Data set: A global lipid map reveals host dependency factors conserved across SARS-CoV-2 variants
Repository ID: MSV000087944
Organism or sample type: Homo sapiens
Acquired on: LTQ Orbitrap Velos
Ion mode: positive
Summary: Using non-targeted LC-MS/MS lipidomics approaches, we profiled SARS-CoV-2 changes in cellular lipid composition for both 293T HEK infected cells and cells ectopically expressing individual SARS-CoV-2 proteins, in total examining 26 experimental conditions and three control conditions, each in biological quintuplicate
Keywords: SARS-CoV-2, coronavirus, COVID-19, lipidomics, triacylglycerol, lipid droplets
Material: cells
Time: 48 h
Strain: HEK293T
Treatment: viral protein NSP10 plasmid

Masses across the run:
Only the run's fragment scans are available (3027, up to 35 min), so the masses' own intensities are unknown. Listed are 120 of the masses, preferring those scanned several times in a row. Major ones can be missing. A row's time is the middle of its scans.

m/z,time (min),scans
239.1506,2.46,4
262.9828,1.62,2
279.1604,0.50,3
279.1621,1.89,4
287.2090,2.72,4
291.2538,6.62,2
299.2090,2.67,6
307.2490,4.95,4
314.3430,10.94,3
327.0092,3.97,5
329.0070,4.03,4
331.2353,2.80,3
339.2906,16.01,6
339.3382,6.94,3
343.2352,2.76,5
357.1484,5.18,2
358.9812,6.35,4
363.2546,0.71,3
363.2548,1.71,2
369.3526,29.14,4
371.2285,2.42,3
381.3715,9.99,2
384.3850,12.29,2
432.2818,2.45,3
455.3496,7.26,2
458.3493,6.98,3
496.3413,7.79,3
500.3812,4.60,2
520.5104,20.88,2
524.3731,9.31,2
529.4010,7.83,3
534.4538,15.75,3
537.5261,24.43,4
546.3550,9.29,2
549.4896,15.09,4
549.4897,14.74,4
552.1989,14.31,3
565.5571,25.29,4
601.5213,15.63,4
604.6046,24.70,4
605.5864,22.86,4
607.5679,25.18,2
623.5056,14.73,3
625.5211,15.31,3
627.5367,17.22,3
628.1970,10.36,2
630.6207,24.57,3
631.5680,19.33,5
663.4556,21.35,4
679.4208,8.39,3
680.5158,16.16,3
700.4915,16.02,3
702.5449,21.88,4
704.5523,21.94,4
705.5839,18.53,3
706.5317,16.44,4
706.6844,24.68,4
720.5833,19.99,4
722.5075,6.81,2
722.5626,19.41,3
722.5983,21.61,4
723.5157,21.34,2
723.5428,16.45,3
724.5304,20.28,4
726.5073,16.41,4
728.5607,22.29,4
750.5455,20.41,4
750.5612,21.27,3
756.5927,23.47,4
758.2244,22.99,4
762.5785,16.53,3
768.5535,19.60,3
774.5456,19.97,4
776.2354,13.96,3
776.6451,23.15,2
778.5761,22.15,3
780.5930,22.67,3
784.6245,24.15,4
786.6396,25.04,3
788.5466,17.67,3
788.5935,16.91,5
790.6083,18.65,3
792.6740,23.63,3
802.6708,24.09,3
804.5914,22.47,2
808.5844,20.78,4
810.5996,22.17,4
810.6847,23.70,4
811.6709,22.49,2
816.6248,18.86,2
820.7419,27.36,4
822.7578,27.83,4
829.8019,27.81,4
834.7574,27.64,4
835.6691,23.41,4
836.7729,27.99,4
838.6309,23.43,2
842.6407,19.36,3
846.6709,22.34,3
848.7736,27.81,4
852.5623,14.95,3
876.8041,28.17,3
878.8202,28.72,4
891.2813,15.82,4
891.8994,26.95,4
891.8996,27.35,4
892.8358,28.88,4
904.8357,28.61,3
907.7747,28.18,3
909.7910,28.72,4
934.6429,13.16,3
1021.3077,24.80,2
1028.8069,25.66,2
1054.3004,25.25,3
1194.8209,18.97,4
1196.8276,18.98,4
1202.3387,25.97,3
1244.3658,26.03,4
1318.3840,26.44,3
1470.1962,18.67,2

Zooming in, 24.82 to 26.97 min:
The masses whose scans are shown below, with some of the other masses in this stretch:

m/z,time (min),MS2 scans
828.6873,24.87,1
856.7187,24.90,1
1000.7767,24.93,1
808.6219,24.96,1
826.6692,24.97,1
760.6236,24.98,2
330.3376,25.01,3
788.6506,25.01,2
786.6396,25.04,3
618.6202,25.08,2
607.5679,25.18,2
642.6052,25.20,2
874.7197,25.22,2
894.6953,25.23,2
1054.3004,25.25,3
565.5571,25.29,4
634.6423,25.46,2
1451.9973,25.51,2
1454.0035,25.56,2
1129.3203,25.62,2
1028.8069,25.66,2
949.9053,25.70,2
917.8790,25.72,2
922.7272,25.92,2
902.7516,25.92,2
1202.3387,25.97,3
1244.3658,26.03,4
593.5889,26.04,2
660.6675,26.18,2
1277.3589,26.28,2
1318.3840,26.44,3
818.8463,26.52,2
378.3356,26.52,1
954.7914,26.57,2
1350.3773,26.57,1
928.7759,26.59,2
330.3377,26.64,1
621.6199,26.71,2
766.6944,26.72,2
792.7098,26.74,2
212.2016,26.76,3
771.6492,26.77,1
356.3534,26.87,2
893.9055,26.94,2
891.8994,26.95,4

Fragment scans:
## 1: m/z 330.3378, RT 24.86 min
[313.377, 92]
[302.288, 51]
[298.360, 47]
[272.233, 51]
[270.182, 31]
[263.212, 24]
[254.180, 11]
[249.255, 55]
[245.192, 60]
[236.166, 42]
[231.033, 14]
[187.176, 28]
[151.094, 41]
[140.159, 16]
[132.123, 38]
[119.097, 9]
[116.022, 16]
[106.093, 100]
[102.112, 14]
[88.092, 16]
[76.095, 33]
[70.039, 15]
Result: Tentative composition C20H44NO2+. Some main peaks are unassigned, so the spectrum may be mixed.

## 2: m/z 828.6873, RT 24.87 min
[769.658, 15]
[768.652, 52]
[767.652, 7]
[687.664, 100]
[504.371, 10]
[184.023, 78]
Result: Tentative composition C48H95NO7P+. This scan alone may not settle the call.

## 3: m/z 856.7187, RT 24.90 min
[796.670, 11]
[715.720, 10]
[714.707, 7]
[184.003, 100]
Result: Tentative composition C50H99NO7P+. This scan alone may not settle the call.

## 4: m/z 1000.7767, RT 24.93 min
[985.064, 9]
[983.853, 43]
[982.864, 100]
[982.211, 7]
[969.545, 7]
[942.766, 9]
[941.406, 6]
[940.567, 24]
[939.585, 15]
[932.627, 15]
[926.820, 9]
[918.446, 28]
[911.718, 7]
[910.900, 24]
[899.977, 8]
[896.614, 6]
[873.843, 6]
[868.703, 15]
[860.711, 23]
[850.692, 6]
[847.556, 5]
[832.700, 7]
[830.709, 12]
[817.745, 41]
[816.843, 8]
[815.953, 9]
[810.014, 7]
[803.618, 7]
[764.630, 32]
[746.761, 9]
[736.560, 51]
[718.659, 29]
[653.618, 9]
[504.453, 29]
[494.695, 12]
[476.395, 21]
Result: Tentative composition C60H107NO8P+. This scan alone may not settle the call.

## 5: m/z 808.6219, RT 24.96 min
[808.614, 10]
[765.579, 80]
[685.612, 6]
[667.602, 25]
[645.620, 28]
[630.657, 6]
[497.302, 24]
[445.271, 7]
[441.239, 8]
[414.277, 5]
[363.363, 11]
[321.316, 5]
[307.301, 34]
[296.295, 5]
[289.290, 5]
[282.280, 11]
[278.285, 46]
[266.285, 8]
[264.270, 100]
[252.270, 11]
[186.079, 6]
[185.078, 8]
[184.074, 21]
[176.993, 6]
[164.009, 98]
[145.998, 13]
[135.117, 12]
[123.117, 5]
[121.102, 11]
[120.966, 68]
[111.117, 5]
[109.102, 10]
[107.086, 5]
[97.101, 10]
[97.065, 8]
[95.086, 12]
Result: Tentative composition C45H88NNaO7P+. Another ion of the same compound would help confirm this.
Fragment ions: 95.086 C7H11+; 97.065 C6H9O+; 97.101 C7H13+; 107.086 C8H11+; 109.102 C8H13+; 111.117 C8H15+; 121.102 C9H13+; 123.117 C9H15+; 135.117 C10H15+; 145.998 C2H6NNaO3P+; 164.009 C2H8NNaO4P+; 176.993 C3H7NaO5P+; 252.270 C17H34N+; 264.270 C18H34N+; 266.285 C18H36N+; 278.285 C19H36N+; 282.280 C18H36NO+; 289.290 C21H37+; 296.295 C19H38NO+; 307.301 C21H39O+; 321.316 C22H41O+; 363.363 C25H47O+; 441.239 C21H39NaO6P+; 445.271 C21H43NaO6P+; 497.302 C25H47NaO6P+; 630.657 C43H84NO+; 667.602 C43H80NaO3+; 685.612 C43H82NaO4+; 765.579 C43H83NaO7P+ loss of C2H5N; 808.614 C45H88NNaO7P+ (precursor)

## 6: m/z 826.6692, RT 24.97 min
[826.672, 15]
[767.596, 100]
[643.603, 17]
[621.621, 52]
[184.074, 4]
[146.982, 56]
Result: Ion C46H94NNaO7P+, likely [M+Na]+ of C46H94NO7P; structure open. Class: Glycerophospholipids.
Fragment ions: 146.982 C2H5NaO4P+; 621.621 C41H81O3+; 767.596 C43H85NaO7P+ loss of C3H9N; 826.672 C46H94NNaO7P+ (precursor)

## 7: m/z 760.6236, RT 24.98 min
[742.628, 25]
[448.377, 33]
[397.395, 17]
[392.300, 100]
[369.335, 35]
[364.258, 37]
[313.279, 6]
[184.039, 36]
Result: Tentative composition C43H87NO7P+. This scan alone may not settle the call.

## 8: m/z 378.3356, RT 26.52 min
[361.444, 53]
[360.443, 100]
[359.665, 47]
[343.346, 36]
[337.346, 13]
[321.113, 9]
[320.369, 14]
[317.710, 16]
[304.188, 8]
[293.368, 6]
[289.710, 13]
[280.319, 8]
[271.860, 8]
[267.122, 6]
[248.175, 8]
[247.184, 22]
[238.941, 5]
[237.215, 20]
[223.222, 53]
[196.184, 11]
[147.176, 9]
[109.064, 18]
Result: Tentative composition C22H45NNaO2+. Another ion of the same compound would help confirm this. Some main peaks are unassigned, so the spectrum may be mixed.

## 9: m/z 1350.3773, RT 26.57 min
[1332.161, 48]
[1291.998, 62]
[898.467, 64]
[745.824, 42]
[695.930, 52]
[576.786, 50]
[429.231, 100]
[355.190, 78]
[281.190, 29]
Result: Reads as siloxane background ion. This scan alone may not settle the call.

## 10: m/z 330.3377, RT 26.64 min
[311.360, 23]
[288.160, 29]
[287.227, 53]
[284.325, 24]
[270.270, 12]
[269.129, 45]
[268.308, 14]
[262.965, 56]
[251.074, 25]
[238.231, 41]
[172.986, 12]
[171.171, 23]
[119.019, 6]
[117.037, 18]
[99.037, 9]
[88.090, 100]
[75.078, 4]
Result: Tentative composition C20H44NO2+. Some main peaks are unassigned, so the spectrum may be mixed.

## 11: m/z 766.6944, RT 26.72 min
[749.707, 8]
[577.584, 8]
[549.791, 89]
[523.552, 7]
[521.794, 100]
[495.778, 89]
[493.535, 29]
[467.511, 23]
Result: The ion is C47H92NO6+. This scan alone may not settle the call. Some main peaks are unassigned, so the spectrum may be mixed.

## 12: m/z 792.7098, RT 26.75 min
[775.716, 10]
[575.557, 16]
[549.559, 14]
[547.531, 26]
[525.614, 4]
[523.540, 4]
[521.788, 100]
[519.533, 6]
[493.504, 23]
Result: Tentative composition C49H94NO6+. Some main peaks are unassigned, so the spectrum may be mixed.

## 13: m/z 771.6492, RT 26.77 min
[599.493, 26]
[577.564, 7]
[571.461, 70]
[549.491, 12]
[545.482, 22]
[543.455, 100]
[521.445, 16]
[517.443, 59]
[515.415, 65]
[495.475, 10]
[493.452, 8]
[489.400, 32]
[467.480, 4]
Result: Tentative composition C47H88NaO6+. Another ion of the same compound would help confirm this.

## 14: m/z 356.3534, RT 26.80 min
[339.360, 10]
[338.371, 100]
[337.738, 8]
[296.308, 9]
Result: The ion is C22H46NO2+. Some main peaks are unassigned, so the spectrum may be mixed.

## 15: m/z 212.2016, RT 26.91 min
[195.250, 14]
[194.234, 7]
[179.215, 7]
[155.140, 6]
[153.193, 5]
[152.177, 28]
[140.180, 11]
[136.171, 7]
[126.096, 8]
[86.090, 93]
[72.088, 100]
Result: Tentative composition C13H26NO+. Some main peaks are unassigned, so the spectrum may be mixed.

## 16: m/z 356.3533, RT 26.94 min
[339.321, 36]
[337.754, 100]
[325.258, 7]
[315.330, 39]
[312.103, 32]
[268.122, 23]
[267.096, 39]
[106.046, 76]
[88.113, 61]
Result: The ion is C22H46NO2+.

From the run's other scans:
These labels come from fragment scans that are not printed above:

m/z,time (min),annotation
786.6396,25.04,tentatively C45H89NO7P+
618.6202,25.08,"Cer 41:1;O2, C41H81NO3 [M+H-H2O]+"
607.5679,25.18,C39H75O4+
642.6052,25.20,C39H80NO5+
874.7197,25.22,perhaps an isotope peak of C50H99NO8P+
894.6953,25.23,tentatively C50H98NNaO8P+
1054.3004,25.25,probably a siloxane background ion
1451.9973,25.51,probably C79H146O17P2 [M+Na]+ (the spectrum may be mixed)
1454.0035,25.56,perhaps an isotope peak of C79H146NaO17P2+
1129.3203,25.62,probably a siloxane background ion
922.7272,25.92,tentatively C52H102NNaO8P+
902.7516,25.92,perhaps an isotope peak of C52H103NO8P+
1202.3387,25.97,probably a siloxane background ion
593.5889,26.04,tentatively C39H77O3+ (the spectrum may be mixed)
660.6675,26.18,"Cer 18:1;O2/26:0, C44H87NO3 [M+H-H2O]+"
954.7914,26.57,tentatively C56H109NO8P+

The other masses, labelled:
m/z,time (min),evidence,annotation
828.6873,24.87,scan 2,tentatively C48H95NO7P+
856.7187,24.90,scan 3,tentatively C50H99NO7P+
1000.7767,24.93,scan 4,tentatively C60H107NO8P+
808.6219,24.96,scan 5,tentatively C45H88NNaO7P+
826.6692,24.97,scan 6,probably C46H94NO7P [M+Na]+
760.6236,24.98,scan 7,tentatively C43H87NO7P+
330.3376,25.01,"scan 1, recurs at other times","tentatively C20H44NO2+ (the spectrum may be mixed) (perhaps background, or a peak's tail)"
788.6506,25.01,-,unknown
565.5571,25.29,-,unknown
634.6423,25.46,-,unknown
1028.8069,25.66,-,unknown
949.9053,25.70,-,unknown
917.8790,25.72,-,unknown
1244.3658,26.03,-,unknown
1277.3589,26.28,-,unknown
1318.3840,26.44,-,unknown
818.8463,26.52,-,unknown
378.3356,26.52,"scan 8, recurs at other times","tentatively C22H45NNaO2+ (the spectrum may be mixed) (perhaps background, or a peak's tail)"
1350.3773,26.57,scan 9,probably a siloxane background ion
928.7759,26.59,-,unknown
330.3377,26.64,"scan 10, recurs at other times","tentatively C20H44NO2+ (the spectrum may be mixed) (perhaps background, or a peak's tail)"
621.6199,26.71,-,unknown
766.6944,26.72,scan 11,probably C47H92NO6+ (the spectrum may be mixed)
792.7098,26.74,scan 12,tentatively C49H94NO6+ (the spectrum may be mixed)
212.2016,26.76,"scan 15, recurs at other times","tentatively C13H26NO+ (the spectrum may be mixed) (perhaps background, or a peak's tail)"
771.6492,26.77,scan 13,tentatively C47H88NaO6+
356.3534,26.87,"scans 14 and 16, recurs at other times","probably C22H46NO2+ (the spectrum may be mixed) (perhaps background, or a peak's tail)"
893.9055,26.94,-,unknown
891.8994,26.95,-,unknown